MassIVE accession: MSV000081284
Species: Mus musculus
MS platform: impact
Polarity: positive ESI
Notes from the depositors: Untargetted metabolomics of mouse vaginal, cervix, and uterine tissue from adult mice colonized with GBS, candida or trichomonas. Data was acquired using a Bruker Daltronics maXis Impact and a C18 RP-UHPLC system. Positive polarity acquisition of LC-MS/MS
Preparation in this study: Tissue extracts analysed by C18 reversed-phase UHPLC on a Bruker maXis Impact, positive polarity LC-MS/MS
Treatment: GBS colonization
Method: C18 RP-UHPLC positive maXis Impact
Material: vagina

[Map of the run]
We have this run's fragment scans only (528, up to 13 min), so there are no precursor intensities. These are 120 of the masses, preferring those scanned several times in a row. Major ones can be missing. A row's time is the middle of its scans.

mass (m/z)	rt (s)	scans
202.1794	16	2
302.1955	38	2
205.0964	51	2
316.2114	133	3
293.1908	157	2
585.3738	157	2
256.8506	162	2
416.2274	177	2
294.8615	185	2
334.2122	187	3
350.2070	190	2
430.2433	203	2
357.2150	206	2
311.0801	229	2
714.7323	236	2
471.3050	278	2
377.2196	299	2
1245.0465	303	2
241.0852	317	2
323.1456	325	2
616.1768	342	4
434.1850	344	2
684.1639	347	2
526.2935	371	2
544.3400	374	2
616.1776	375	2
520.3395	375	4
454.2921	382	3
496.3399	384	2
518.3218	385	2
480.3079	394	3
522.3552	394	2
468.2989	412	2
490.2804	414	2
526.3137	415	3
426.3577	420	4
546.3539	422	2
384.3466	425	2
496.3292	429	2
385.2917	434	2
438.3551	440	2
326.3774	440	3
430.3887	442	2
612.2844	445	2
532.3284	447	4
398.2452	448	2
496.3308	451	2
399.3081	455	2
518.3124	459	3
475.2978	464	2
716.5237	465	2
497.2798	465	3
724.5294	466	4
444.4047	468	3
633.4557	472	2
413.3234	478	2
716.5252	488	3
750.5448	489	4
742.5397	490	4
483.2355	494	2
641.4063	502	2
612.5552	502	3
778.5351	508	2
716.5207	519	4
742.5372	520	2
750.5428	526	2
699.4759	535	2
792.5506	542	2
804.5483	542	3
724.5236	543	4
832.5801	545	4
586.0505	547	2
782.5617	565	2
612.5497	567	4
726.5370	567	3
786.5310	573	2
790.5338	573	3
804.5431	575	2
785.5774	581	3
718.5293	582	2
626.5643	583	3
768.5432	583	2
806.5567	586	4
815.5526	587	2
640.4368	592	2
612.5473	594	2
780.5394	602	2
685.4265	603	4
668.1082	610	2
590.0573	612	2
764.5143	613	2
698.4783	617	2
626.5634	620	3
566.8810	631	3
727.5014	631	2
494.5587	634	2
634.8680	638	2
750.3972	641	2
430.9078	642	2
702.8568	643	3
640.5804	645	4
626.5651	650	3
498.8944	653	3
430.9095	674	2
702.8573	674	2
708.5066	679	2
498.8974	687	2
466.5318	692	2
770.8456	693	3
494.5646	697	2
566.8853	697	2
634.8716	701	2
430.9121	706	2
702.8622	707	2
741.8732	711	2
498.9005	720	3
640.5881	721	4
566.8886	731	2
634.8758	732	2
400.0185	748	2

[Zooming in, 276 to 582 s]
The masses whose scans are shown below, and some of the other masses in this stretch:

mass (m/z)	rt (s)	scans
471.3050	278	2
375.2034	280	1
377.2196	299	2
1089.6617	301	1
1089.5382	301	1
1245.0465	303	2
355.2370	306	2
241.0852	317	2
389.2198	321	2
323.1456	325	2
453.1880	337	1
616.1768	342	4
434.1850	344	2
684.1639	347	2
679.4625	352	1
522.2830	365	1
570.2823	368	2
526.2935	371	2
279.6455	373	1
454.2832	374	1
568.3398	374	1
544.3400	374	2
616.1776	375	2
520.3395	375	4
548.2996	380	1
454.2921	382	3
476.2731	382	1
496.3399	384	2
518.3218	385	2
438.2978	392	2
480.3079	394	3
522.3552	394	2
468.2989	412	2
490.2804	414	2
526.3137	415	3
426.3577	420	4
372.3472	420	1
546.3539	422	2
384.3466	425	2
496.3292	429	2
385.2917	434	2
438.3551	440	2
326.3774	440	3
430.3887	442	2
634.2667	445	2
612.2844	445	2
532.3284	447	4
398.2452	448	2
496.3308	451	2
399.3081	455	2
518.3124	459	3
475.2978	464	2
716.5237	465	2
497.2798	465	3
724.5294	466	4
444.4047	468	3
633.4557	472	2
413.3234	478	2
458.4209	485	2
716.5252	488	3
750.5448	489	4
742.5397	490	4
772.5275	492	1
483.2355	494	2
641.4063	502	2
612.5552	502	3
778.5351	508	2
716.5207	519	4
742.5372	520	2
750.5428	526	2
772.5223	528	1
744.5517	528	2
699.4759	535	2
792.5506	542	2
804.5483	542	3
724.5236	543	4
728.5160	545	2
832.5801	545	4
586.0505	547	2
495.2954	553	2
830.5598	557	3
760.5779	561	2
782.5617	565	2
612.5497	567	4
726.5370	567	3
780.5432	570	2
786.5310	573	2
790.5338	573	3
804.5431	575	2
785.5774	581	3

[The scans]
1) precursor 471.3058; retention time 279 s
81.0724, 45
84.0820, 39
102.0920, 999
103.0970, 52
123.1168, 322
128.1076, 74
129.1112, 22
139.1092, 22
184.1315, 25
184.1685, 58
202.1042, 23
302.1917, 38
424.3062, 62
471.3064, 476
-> Ion C24H43N2O7+, likely [M+H]+ of C24H42N2O7; structure open. Estimated probability 0.80.
Annotated peaks: 102.0920 = C5H12NO+; 123.1168 = C9H15+; 128.1076 = C7H14NO+; 471.3064 = C24H43N2O7+ (precursor)

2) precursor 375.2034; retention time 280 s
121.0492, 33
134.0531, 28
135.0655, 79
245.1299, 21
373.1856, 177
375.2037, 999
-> The ion is C22H28N2NaO2+. Another ion of the same compound would help confirm this.

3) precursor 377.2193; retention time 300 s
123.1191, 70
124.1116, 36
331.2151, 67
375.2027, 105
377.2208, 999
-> Ion formula probably C24H29N2O2+. A better scan would help confirm this.

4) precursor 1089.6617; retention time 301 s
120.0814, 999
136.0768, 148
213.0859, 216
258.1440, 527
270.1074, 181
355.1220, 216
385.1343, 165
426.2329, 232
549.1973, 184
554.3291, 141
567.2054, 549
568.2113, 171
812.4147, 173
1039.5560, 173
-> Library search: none. No confident formula. By mass alone: 136.0768 C8H10NO+, 120.0814 C8H10N+. Often a marker: 120.0814 (phenylalanine immonium); isomers are possible.

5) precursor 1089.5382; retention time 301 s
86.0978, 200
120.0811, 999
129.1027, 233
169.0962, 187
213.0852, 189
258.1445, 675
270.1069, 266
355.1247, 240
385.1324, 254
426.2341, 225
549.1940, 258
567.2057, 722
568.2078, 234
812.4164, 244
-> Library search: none. No confident formula. By mass alone: 129.1027 C6H13N2O+, 120.0811 C8H10N+. Often a marker: 120.0811 (phenylalanine immonium); isomers are possible.

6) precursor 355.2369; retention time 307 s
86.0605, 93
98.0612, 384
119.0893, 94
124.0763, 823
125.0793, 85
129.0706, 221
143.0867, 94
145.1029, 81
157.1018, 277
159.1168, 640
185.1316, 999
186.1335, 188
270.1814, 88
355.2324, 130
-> Ion formula probably C22H31N2O2+. Estimated probability 0.77.
Annotated peaks: 86.0605 = C4H8NO+; 98.0612 = C5H8NO+; 124.0763 = C7H10NO+; 129.0706 = C10H9+; 143.0867 = C11H11+; 157.1018 = C12H13+; 159.1168 = C12H15+; 185.1316 = C14H17+

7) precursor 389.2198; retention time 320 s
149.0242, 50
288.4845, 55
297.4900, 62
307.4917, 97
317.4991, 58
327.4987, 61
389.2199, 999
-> Ion formula probably C23H30N2NaO2+. A better scan would help confirm this.

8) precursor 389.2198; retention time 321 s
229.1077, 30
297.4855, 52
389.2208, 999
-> Ion formula probably C23H30N2NaO2+. A better scan would help confirm this.

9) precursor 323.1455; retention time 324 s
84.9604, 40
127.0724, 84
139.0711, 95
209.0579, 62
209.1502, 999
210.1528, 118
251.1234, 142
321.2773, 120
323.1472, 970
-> Ion formula probably C15H24NaO6+. A better scan would help confirm this. Estimated probability 0.87.
Annotated peaks: 127.0724 = C5H12NaO2+; 209.1502 = C11H22NaO2+; 323.1472 = C15H24NaO6+ (precursor)

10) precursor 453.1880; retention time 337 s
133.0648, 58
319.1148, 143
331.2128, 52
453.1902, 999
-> The ion is C24H30NaO7+. Estimated probability 0.91.
Annotated peaks: 133.0648 = C9H9O+; 319.1148 = C15H20NaO6+; 453.1902 = C24H30NaO7+ (precursor)

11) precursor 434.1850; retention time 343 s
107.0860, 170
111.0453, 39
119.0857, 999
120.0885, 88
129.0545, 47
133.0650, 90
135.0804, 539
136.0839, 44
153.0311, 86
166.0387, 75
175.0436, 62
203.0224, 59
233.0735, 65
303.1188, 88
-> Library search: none. No confident formula. By mass alone: 119.0857 C9H11+, 107.0860 C8H11+.

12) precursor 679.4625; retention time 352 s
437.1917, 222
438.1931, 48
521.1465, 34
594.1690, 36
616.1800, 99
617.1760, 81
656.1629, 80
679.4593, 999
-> The ion is C33H68NaO12+. Another ion of the same compound would help confirm this.

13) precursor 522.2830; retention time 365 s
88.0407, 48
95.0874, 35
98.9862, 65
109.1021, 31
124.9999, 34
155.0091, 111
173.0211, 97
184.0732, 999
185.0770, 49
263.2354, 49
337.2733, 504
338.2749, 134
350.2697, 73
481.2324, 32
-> A weak lead: LPS 18:2, C24H44NO9P, [M+H]+. Estimated probability 0.65.
Annotated peaks: 173.0211 = C3H10O6P+; 184.0732 = C5H15NO4P+; 337.2733 = C21H37O3+; 350.2697 = C21H36NO3+

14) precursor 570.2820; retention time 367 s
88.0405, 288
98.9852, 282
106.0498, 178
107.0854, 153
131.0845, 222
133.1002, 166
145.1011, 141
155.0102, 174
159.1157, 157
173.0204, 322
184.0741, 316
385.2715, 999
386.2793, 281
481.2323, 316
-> The ion is C28H45NO9P+.

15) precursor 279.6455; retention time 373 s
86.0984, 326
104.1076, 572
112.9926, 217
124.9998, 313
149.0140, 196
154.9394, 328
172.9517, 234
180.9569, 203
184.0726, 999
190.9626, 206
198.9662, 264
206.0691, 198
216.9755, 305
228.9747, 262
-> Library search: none. No confident formula.

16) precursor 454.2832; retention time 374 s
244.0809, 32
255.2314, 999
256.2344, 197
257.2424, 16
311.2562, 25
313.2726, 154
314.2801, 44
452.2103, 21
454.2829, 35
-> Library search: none. Formula candidates: C21H44NO7S+, score 0.11.

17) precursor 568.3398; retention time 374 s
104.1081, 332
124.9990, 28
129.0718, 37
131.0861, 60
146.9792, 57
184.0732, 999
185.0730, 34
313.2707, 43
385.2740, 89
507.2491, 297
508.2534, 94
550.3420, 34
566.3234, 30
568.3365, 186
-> Probably LPC 22:6, C30H50NO7P, as [M+H]+. Estimated probability 0.79.
Annotated peaks: 104.1081 = C5H14NO+; 131.0861 = C10H11+; 184.0732 = C5H15NO4P+; 568.3365 = C30H51NO7P+ (precursor)

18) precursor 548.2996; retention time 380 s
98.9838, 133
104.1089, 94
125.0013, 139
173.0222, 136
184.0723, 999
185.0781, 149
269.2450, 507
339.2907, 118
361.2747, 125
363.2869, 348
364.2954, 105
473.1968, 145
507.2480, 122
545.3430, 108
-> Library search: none. No confident formula.

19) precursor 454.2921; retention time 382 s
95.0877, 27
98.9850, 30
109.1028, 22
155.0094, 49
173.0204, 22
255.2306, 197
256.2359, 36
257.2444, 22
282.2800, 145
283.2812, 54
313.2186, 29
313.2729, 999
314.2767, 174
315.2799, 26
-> [M+H]+ of LPE 16:0, C21H44NO7P (rule-based lipid annotation). Branching and the place of the chain on the backbone are not determined.
Annotated peaks: 255.2306 = C16H31O2+; 282.2800 = C18H36NO+; 313.2729 = C19H37O3+

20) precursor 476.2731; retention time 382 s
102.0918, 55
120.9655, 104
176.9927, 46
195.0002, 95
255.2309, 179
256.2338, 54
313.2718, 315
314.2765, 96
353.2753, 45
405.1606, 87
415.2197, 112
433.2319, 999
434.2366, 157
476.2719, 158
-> Elutes with scan 19, and the two masses fit one molecule, C21H44NO7P, as [M+H]+ there and [M+Na]+ here. A weak lead: LPE 16:0, C21H44NO7P, [M+Na]+. A better scan would help confirm this. Estimated probability 0.50.
Annotated peaks: 102.0918 = C5H12NO+; 176.9927 = C3H7NaO5P+; 255.2309 = C16H31O2+; 433.2319 = C19H39NaO7P+; 476.2719 = C21H44NNaO7P+ (precursor)

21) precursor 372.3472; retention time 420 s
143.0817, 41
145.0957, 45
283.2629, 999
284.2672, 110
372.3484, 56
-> The ion is C22H46NO3+. Estimated probability 0.99.
Annotated peaks: 283.2629 = C18H35O2+; 372.3484 = C22H46NO3+ (precursor)

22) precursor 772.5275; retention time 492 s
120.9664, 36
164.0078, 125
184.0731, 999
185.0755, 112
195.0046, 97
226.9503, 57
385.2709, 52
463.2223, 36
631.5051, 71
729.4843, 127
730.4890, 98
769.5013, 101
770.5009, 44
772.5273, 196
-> The ion is C43H76NNaO7P+. Estimated probability 0.90. Class: Glycerophospholipids. Another ion of the same compound would help confirm this.
Annotated peaks: 164.0078 = C2H8NNaO4P+; 729.4843 = C41H71NaO7P+; 772.5273 = C43H76NNaO7P+ (precursor)

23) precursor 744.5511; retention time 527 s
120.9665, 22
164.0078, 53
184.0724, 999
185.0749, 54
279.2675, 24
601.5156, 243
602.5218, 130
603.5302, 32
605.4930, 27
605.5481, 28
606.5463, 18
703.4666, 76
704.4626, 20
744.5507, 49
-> The ion is C41H79NO8P+. Estimated probability 0.99. Class: Glycerophospholipids.
Annotated peaks: 184.0724 = C5H15NO4P+; 744.5507 = C41H79NO8P+ (precursor)

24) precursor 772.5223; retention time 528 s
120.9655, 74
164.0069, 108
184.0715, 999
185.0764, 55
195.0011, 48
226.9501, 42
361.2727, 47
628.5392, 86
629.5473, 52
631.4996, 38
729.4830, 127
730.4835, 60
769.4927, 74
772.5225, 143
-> The ion is C43H76NNaO7P+. Estimated probability 0.94. Class: Glycerophospholipids. Another ion of the same compound would help confirm this.
Annotated peaks: 729.4830 = C41H71NaO7P+; 772.5225 = C43H76NNaO7P+ (precursor)

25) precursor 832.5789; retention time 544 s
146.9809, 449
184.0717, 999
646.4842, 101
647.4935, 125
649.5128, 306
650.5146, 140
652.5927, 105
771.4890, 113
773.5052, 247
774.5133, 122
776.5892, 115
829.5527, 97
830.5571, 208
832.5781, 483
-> Ion formula probably C46H84NNaO8P+. Estimated probability 0.61. Class: Glycerophospholipids.
Annotated peaks: 646.4842 = C35H69NO7P+; 774.5133 = C43H76NaO8P+•; 776.5892 = C44H84NNaO6P+; 832.5781 = C46H84NNaO8P+ (precursor)

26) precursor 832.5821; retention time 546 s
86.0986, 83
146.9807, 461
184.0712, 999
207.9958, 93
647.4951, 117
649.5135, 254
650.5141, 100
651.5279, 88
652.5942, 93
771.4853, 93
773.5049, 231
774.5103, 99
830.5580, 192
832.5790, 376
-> Ion formula probably C46H84NNaO8P+. Estimated probability 0.61. Class: Glycerophospholipids.

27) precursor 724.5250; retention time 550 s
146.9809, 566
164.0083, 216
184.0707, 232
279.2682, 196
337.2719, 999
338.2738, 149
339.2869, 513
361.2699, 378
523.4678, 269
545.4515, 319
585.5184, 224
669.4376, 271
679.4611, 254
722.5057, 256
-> Ion formula probably C41H75NO7P+. A better scan would help confirm this.

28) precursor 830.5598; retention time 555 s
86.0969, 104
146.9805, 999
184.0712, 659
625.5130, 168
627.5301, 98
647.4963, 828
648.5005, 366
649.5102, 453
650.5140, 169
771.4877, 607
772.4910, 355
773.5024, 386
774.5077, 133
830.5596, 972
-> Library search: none. No confident formula. Losses from the precursor: C3H9N to 771.4877. By mass alone: 86.0969 C5H12N+.

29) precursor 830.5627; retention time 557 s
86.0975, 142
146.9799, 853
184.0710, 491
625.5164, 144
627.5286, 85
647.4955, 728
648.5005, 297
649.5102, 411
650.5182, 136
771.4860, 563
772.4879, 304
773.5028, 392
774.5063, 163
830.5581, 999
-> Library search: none. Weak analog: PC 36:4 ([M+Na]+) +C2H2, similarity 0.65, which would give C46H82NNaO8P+. No confident formula. By mass alone: 86.0975 C5H12N+.

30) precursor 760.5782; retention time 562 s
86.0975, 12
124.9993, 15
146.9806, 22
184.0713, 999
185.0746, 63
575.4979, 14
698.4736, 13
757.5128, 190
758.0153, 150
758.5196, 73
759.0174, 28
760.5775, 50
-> Ion formula probably C42H81NO8P+. What was isolated is the M+2 isotope of that ion.

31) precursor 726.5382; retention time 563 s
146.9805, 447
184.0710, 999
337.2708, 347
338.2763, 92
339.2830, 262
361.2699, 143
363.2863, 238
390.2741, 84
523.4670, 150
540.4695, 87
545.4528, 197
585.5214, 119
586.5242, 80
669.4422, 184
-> Ion formula probably C41H77NO7P+. A better scan would help confirm this.

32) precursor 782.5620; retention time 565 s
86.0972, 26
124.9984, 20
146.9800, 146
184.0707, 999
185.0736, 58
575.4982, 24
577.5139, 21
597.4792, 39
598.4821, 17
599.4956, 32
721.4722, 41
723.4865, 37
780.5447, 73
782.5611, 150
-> Ion formula probably C44H81NO8P+.

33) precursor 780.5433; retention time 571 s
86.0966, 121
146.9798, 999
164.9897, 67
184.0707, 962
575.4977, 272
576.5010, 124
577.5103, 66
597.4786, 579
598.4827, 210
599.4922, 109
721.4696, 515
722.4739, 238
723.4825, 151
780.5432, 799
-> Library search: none. No confident formula. Losses from the precursor: C3H9N to 721.4696. By mass alone: 86.0966 C5H12N+.

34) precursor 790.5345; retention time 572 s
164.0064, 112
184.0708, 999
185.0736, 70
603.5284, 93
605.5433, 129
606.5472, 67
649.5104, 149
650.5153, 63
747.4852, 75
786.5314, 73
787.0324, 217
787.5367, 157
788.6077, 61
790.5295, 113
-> Ion formula probably C45H77NO8P+. A better scan would help confirm this.

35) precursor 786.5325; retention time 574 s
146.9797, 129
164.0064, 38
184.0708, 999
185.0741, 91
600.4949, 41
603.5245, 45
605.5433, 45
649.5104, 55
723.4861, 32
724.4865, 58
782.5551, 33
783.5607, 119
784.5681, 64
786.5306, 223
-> Ion formula probably C42H77NO10P+. A better scan would help confirm this.

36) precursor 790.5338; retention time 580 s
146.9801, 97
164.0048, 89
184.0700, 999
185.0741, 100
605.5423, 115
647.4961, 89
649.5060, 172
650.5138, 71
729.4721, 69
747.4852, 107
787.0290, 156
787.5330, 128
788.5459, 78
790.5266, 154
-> Ion formula probably C45H77NO8P+. A better scan would help confirm this.

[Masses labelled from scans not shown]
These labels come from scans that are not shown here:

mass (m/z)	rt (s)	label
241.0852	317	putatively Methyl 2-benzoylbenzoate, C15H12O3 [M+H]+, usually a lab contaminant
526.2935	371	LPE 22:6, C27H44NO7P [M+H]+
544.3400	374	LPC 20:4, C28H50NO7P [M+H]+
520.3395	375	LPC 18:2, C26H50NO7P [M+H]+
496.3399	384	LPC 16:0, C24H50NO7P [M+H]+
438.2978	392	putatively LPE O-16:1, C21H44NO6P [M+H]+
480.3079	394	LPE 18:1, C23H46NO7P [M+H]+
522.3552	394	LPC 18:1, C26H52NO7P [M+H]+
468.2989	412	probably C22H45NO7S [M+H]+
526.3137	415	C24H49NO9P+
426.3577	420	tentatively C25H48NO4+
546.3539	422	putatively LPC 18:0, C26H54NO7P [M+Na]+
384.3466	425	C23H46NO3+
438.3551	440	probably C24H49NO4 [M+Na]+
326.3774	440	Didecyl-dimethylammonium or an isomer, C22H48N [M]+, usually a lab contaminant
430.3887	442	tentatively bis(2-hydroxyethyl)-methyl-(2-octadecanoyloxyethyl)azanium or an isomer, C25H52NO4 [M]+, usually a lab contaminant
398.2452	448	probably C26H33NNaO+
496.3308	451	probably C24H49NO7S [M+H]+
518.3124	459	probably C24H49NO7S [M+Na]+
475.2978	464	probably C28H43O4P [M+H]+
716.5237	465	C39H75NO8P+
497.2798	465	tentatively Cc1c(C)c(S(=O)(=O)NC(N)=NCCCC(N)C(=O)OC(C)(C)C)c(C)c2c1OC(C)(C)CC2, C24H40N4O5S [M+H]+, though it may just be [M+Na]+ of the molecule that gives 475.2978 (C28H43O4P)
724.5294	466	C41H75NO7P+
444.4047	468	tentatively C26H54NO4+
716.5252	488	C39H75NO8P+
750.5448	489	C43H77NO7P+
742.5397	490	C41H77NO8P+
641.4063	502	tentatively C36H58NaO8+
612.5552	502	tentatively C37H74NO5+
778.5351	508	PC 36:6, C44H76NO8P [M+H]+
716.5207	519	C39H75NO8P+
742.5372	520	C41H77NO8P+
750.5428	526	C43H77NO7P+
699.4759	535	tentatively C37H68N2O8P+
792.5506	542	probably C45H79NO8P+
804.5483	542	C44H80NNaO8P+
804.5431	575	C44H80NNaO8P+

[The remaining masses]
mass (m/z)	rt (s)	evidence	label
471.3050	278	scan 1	probably C24H42N2O7 [M+H]+
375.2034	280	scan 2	probably C22H28N2NaO2+
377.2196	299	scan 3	tentatively C24H29N2O2+
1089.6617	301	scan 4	unassigned
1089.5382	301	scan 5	unassigned
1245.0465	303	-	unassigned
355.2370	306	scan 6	tentatively C22H31N2O2+
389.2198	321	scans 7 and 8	tentatively C23H30N2NaO2+
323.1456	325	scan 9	tentatively C15H24NaO6+
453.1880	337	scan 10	C24H30NaO7+
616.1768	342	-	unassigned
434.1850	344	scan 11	unassigned
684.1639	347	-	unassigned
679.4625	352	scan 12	probably C33H68NaO12+
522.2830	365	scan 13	tentatively LPS 18:2, C24H44NO9P [M+H]+
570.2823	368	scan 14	probably C28H45NO9P+
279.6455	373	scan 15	unassigned
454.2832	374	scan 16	unassigned
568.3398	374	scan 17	likely LPC 22:6, C30H50NO7P [M+H]+
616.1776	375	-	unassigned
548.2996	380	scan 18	unassigned
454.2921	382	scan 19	LPE 16:0, C21H44NO7P [M+H]+
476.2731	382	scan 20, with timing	probably [M+Na]+ of the molecule that gives 454.2921 (LPE 16:0)
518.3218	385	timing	probably [M+Na]+ of the molecule that gives 496.3399 (LPC 16:0)
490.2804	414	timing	probably [M+Na]+ of the molecule that gives 468.2989 (C22H45NO7S)
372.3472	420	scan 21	C22H46NO3+
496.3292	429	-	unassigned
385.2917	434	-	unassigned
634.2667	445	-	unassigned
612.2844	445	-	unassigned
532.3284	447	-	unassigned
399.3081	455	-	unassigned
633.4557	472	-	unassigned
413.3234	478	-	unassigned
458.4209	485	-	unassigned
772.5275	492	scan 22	probably C43H76NNaO7P+
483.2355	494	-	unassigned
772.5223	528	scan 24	probably C43H76NNaO7P+
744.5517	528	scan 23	C41H79NO8P+
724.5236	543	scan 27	tentatively C41H75NO7P+
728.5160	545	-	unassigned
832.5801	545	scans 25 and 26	tentatively C46H84NNaO8P+
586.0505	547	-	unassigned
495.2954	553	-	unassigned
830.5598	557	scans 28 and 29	unassigned
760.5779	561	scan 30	perhaps an isotope peak of C42H81NO8P+
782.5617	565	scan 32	tentatively C44H81NO8P+
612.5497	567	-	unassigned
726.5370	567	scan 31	tentatively C41H77NO7P+
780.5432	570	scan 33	unassigned
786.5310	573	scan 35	tentatively C42H77NO10P+
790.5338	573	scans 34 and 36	tentatively C45H77NO8P+
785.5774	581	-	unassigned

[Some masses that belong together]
- At 382 s, 2 masses probably come from one molecule, LPE 16:0 (C21H44NO7P): 454.2921 [M+H]+ and 476.2731 [M+Na]+.
- At 384 s, 2 masses probably come from one molecule, LPC 16:0 (C24H50NO7P): 496.3399 [M+H]+ and 518.3218 [M+Na]+.
- At 412 s, 2 masses probably come from one molecule, C22H45NO7S: 468.2989 [M+H]+ and 490.2804 [M+Na]+.